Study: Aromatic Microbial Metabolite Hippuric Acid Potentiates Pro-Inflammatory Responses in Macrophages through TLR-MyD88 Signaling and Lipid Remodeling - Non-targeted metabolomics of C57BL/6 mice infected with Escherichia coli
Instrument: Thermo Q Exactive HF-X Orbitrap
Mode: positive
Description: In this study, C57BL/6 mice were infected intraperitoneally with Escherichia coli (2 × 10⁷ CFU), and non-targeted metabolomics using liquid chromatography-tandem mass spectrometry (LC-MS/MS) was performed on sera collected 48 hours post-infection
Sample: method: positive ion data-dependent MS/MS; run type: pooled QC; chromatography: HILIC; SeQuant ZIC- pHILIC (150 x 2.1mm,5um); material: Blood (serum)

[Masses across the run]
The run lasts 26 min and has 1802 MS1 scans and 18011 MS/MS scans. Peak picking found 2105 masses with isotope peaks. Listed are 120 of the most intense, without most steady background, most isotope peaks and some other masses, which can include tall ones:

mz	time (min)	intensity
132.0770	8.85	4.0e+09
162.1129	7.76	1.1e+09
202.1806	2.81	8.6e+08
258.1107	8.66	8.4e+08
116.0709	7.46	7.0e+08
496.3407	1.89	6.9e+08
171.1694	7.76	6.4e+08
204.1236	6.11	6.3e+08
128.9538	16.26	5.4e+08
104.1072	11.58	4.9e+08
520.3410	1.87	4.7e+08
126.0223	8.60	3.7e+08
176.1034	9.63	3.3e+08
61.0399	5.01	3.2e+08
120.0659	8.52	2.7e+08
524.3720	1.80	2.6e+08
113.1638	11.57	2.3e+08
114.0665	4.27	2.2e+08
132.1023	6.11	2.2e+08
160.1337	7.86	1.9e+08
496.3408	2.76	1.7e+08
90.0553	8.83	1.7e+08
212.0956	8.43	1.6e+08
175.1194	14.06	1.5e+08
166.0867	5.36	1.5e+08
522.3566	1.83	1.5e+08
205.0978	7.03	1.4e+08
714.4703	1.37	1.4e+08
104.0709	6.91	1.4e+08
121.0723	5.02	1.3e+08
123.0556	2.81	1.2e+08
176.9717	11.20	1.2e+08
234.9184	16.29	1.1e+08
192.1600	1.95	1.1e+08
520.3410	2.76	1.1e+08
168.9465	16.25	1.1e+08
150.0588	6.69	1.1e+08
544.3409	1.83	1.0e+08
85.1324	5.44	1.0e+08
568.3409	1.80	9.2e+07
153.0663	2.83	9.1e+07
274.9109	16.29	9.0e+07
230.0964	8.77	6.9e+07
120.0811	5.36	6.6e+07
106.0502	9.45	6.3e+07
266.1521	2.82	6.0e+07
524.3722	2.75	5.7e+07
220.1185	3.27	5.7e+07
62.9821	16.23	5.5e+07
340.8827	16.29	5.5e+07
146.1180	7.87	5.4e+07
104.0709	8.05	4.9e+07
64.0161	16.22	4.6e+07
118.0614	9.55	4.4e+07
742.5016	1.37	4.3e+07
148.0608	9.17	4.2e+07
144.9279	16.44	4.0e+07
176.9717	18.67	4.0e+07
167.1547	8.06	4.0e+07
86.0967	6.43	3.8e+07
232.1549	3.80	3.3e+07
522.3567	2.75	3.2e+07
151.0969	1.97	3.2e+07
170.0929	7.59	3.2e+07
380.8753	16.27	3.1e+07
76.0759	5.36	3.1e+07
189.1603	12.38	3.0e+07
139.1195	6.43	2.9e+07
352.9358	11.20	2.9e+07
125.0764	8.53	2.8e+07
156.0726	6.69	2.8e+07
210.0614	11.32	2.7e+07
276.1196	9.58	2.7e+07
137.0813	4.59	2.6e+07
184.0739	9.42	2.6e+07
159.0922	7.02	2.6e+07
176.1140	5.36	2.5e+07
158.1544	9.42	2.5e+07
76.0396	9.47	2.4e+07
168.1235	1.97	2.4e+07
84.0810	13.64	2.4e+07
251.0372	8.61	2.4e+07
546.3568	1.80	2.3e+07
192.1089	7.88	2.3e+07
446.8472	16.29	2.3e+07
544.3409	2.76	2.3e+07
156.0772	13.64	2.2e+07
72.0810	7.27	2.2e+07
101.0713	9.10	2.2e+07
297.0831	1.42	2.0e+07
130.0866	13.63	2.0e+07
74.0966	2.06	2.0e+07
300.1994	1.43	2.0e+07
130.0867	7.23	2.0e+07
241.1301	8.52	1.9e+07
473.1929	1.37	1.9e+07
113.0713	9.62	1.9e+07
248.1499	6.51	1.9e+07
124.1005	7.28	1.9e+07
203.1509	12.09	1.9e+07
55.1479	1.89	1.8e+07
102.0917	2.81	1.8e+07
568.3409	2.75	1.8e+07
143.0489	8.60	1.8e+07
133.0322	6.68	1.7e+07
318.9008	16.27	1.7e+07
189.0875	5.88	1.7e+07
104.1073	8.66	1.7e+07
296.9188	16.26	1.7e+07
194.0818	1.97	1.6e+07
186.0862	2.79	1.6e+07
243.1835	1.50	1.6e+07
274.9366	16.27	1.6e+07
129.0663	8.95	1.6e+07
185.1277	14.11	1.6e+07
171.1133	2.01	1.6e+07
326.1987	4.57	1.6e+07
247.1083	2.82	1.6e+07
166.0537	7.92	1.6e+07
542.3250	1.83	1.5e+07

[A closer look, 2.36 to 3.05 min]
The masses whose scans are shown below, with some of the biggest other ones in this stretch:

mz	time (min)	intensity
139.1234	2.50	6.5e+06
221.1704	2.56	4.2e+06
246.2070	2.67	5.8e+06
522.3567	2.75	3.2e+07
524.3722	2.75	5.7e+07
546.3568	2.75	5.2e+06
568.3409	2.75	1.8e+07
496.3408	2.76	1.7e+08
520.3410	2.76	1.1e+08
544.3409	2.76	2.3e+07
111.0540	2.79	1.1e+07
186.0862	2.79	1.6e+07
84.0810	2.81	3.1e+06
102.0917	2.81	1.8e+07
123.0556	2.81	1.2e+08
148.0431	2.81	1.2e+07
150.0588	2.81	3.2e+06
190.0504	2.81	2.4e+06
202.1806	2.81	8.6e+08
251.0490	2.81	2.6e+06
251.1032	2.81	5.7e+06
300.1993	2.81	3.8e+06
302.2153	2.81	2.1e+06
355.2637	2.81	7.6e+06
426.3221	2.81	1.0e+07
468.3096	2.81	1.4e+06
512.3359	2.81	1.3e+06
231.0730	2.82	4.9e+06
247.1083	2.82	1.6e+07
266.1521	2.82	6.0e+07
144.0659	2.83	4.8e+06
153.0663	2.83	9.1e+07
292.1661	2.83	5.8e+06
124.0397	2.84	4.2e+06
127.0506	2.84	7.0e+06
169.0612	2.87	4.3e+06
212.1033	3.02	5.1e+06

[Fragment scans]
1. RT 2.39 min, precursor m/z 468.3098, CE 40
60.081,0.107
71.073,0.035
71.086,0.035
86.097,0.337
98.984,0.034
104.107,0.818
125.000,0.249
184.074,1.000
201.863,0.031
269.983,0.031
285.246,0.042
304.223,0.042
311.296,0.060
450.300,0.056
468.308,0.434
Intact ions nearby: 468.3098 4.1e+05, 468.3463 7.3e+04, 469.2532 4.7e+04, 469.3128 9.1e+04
Lipid: LPC 14:0 (C22H46NO7P, [M+H]+). The spectrum gives chain length, not branching or attachment site.
Peaks:
  468.308: C22H47NO7P+ precursor
  450.300: C22H45NO6P+ (loss of H2O)
  311.296: C20H39O2+ (loss of C2H8NO5P)
  184.074: C5H15NO4P+
  125.000: C2H6O4P+
  104.107: C5H14NO+
  86.097: C5H12N+
  60.081: C3H10N+

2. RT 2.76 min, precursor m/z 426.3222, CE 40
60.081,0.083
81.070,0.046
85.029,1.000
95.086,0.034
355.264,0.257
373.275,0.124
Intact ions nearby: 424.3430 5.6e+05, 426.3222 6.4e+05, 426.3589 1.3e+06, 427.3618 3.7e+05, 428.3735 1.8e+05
Tentative composition C24H44NO5+. The spectrum may be mixed.
Peaks:
  373.275: C24H37O3+ (loss of 2 H2O + NH3)
  355.264: C24H35O2+
  85.029: C4H5O2+
  81.070: C6H9+
  60.081: C3H10N+

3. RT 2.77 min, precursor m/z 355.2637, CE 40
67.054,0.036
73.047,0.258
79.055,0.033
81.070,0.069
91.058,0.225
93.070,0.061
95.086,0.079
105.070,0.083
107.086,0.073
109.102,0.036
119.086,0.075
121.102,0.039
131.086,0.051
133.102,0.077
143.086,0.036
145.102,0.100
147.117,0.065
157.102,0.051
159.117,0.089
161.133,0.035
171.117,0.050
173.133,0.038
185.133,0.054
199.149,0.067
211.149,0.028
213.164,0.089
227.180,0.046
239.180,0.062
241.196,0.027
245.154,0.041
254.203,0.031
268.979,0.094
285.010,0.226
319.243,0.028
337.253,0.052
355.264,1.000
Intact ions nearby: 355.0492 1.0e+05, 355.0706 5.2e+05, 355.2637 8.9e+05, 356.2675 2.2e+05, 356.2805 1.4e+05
C24H35O2+; most likely C24H38O4 as [M+H-2H2O]+. No structure assigned.
Peaks:
  355.264: C24H35O2+ precursor
  337.253: C24H33O+ (loss of H2O)
  319.243: C24H31+ (loss of 2 H2O)
  254.203: C19H26+•
  245.154: C16H21O2+ (loss of C8H14)
  241.196: C18H25+ (loss of C6H10O2)
  239.180: C18H23+ (loss of C6H12O2)
  227.180: C17H23+ (loss of C7H12O2)
  213.164: C16H21+ (loss of C8H14O2)
  211.149: C16H19+ (loss of C8H16O2)
  199.149: C15H19+ (loss of C9H16O2)
  185.133: C14H17+ (loss of C10H18O2)
  173.133: C13H17+ (loss of C11H18O2)
  171.117: C13H15+ (loss of C11H20O2)
  161.133: C12H17+ (loss of C12H18O2)
  159.117: C12H15+ (loss of C12H20O2)
  157.102: C12H13+ (loss of C12H22O2)
  147.117: C11H15+
  145.102: C11H13+
  143.086: C11H11+
  133.102: C10H13+
  131.086: C10H11+
  121.102: C9H13+
  119.086: C9H11+
  109.102: C8H13+
  107.086: C8H11+
  105.070: C8H9+
  95.086: C7H11+
  93.070: C7H9+
  81.070: C6H9+
  79.055: C6H7+
  67.054: C5H7+
Candidates for C24H38O4 [M+H-2H2O]+, with the chance of each:
  Apocholic acid, CC(CCC(=O)O)C1CCC2=C3CCC4CC(O)CCC4(C)C3CC(O)C21C 19%
  CC(CCC(=O)O)C1CCC2C3C(O)CC4CCC=CC4(C)C3CC(O)C12C 6%
  not listed 75%

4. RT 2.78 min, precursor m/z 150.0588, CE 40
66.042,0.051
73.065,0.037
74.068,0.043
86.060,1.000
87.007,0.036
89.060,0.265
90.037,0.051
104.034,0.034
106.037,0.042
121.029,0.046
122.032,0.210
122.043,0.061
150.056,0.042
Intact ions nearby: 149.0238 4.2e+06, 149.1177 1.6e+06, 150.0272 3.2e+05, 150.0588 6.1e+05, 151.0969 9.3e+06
Tentative composition C5H12NO2S+. This spectrum alone may not be enough to confirm it.
Peaks:
  90.037: C3H8NS+ (loss of C2H4O2)
  89.060: C4H9O2+ (loss of CH3NS)
  86.060: C4H8NO+ (loss of CH4OS)

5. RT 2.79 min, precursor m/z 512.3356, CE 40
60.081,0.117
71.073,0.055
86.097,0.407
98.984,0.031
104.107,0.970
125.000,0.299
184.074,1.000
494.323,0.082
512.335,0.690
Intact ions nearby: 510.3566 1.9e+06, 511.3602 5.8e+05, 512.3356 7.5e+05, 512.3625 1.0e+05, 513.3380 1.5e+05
A weak lead: LPC 16:0;O, C24H50NO8P, [M+H]+.
Peaks:
  512.335: C24H51NO8P+ precursor
  184.074: C5H15NO4P+
  125.000: C2H6O4P+
  104.107: C5H14NO+
  86.097: C5H12N+
  60.081: C3H10N+

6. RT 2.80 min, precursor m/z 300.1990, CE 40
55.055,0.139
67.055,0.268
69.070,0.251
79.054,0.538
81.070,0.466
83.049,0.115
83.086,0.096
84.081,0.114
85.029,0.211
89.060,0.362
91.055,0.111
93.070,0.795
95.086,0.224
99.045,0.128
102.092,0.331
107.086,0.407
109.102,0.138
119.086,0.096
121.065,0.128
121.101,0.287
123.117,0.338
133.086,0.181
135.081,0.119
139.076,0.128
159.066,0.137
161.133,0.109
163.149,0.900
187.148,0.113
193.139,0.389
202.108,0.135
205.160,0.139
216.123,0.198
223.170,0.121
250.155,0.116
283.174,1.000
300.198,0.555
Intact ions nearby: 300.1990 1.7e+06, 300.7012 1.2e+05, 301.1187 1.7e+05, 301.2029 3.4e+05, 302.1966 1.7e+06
Fragments with one fitting formula: 163.149 C12H19+, 123.117 C9H15+, 121.101 C9H13+, 109.102 C8H13+, 107.086 C8H11+, 102.092 C5H12NO+, 99.045 C5H7O2+, 95.086 C7H11+, 93.070 C7H9+, 91.055 C7H7+, 89.060 C4H9O2+, 85.029 C4H5O2+, 84.081 C5H10N+, 83.086 C6H11+, 83.049 C5H7O+, 81.070 C6H9+, 79.054 C6H7+, 69.070 C5H9+, 67.055 C5H7+, 55.055 C4H7+. Often a marker: 89.060 (polyethylene glycol unit); isomers are possible. Formula: undetermined. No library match.

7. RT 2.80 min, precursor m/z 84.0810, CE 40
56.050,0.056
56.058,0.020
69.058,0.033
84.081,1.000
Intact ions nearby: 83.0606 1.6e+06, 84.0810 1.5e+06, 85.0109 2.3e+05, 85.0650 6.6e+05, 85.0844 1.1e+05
C5H10N+; most likely C5H9N as [M+H]+. No structure assigned.
Peaks:
  84.081: C5H10N+ precursor
  56.050: C3H6N+ (loss of C2H4)
Candidates for C5H9N [M+H]+, with the chance of each:
  Pentanenitrile, CCCCC#N 21%
  1-methyl-1-azaspiro[2.2]pentane, CN1CC12CC2 6%
  2-Methylbutyronitrile, CCC(C)C#N 5%
  not listed 68%

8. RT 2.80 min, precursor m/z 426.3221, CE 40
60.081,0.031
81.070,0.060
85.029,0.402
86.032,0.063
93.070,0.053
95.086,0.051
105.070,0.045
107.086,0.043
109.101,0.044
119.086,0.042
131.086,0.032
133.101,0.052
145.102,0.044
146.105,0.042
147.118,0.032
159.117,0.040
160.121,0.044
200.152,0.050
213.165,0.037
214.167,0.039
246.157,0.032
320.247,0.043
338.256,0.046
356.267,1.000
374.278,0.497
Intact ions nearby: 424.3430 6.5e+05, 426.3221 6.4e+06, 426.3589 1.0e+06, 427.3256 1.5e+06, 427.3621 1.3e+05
[M+H]+ of CAR 17:2;O, C24H43NO5 (rule-based lipid annotation). Only the carbons, unsaturation and extra oxygens of the chain are known.
Peaks:
  145.102: C11H13+
  133.101: C10H13+
  119.086: C9H11+
  109.101: C8H13+
  107.086: C8H11+
  105.070: C8H9+
  95.086: C7H11+
  93.070: C7H9+
  85.029: C4H5O2+
  81.070: C6H9+

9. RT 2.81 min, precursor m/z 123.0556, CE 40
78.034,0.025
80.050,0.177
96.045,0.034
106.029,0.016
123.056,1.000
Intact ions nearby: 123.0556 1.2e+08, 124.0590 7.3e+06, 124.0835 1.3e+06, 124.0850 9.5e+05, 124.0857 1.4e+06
[M+H]+ of C6H6N2O; probably Nicotinamide, NC(=O)c1cccnc1 or a near isomer. Class: Pyridines and derivatives.
Peaks:
  123.056: C6H7N2O+ precursor
  106.029: C6H4NO+ (loss of NH3)
  96.045: C5H6NO+ (loss of HCN)
  80.050: C5H6N+ (loss of HNCO)
  78.034: C5H4N+ (loss of CH3NO)
Candidates for C6H6N2O [M+H]+, with the chance of each:
  Nicotinamide, NC(=O)c1cccnc1 45%
  not listed 55%

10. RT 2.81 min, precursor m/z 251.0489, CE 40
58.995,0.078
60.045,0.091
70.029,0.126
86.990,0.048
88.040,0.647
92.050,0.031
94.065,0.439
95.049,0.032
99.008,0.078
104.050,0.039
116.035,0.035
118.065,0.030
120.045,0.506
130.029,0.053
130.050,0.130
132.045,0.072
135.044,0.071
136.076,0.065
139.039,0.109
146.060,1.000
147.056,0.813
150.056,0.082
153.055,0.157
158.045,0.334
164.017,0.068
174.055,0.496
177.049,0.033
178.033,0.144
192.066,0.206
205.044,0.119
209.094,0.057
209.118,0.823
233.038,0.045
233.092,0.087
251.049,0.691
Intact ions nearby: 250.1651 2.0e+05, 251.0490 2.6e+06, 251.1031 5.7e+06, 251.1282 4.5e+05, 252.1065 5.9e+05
Fragments with one fitting formula: 139.039 C7H7O3+, 136.076 C8H10NO+, 99.008 C4H3O3+, 94.065 C6H8N+, 70.029 C3H4NO+, 60.045 C2H6NO+. Formula: undetermined. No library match. The spectrum may be mixed.

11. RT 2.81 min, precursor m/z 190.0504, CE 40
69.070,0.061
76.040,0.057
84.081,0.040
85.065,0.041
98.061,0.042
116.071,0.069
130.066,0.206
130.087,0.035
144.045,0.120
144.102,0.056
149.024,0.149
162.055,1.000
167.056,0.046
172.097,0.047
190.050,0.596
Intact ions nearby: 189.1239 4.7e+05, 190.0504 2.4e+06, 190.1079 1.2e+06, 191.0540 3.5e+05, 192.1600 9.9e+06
Tentative composition C10H8NO3+.
Peaks:
  190.050: C10H8NO3+ precursor
  162.055: C9H8NO2+ (loss of CO)
  149.024: C8H5O3+ (loss of C2H3N)
  144.045: C9H6NO+ (loss of CH2O2)
Candidates for C10H7NO3 [M+H]+, with the chance of each:
  Kynurenic acid, O=C(O)c1cc(=O)c2ccccc2[nH]1 17%
  not listed 83%

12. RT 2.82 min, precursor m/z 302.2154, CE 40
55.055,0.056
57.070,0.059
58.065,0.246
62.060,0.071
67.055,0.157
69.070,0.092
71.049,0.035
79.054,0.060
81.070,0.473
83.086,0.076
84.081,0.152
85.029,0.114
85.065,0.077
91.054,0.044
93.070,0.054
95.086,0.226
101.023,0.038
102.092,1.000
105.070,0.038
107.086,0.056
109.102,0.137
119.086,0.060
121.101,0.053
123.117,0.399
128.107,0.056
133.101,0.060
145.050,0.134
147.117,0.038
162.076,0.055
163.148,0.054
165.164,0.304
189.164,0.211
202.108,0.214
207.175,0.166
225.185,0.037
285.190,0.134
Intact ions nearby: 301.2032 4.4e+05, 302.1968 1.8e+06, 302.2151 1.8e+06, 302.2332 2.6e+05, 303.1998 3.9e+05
Formula candidates: C16H32NO2S+, score 0.97. If right, neutral C16H31NO2S, [M+H]+. If C16H32NO2S+: assigned product ions: 285.190 C16H29O2S+, 207.175 C14H23O+, 189.164 C14H21+, 165.164 C12H21+, 163.148 C12H19+, 133.101 C10H13+, 128.107 C7H14NO+, 123.117 C9H15+, 121.101 C9H13+, 119.086 C9H11+, 109.102 C8H13+, 107.086 C8H11+, 102.092 C5H12NO+, 95.086 C7H11+, 93.070 C7H9+, 91.054 C7H7+, 85.065 C5H9O+, 85.029 C4H5O2+, 84.081 C5H10N+, 83.086 C6H11+, 81.070 C6H9+, 79.054 C6H7+, 69.070 C5H9+, 67.055 C5H7+, 62.060 C2H8NO+, 58.065 C3H8N+, 57.070 C4H9+, 55.055 C4H7+. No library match. The spectrum may be mixed.

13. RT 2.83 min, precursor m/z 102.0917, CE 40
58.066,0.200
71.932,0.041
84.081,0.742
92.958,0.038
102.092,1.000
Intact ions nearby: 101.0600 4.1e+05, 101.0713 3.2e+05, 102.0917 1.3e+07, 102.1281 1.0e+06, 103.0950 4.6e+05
Ion formula C5H12NO+; adduct and structure open.
Peaks:
  102.092: C5H12NO+ precursor
  84.081: C5H10N+ (loss of H2O)
  58.066: C3H8N+ (loss of C2H4O)

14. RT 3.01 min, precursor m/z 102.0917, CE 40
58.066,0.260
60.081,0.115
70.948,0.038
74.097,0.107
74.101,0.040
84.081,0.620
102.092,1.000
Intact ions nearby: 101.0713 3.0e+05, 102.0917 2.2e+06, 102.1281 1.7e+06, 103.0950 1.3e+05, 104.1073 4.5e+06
Ion formula C5H12NO+; adduct and structure open.
Peaks:
  102.092: C5H12NO+ precursor
  84.081: C5H10N+ (loss of H2O)
  74.097: C4H12N+ (loss of CO)
  60.081: C3H10N+ (loss of C2H2O)
  58.066: C3H8N+ (loss of C2H4O)

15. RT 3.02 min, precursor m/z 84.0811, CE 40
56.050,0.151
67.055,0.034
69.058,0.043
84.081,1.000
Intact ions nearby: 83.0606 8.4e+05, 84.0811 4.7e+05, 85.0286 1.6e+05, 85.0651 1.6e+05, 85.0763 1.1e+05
Comes out with scan 13, whose fragments include this mass, so it may be a piece formed before the scan. From this scan alone: Ion formula C5H10N+; adduct and structure open. May be an in-source fragment.
Peaks:
  84.081: C5H10N+ precursor
  67.055: C5H7+ (loss of NH3)
  56.050: C3H6N+ (loss of C2H4)

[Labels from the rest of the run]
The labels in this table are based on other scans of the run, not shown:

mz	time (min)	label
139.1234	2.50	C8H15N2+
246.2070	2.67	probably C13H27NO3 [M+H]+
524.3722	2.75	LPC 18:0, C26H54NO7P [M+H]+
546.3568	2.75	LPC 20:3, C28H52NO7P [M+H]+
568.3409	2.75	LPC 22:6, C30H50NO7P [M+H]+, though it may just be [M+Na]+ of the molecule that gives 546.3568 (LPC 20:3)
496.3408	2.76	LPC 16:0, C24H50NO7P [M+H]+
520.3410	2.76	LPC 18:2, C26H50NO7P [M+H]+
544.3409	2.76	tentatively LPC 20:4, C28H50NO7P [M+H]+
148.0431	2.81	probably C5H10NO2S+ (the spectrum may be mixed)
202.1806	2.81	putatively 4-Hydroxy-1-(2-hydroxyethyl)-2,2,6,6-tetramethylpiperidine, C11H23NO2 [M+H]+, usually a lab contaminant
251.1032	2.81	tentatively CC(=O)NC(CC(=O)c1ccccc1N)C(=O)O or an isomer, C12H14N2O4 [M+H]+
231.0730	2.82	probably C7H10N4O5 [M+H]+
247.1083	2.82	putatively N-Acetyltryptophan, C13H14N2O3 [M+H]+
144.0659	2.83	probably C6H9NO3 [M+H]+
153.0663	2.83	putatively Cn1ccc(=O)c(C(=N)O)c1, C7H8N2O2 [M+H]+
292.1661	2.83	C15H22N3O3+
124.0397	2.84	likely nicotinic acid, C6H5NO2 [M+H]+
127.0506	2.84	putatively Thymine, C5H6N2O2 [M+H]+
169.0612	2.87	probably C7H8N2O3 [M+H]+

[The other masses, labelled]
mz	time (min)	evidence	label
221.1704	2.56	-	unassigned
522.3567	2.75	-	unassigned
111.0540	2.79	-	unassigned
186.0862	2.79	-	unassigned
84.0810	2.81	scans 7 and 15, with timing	C5H10N+, probably an in-source fragment of the molecule that gives 102.0917 (C5H12NO+)
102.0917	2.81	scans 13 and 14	C5H12NO+
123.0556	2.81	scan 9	likely Nicotinamide or an isomer, C6H6N2O [M+H]+
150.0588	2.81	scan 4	tentatively C5H12NO2S+
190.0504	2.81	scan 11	tentatively C10H8NO3+
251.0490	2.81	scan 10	unassigned
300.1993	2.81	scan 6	unassigned
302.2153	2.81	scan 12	unassigned
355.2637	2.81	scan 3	probably C24H38O4 [M+H-2H2O]+
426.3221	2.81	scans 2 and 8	CAR 17:2;O, C24H43NO5 [M+H]+
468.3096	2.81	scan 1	LPC 14:0, C22H46NO7P [M+H]+
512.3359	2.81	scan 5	tentatively LPC 16:0;O, C24H50NO8P [M+H]+
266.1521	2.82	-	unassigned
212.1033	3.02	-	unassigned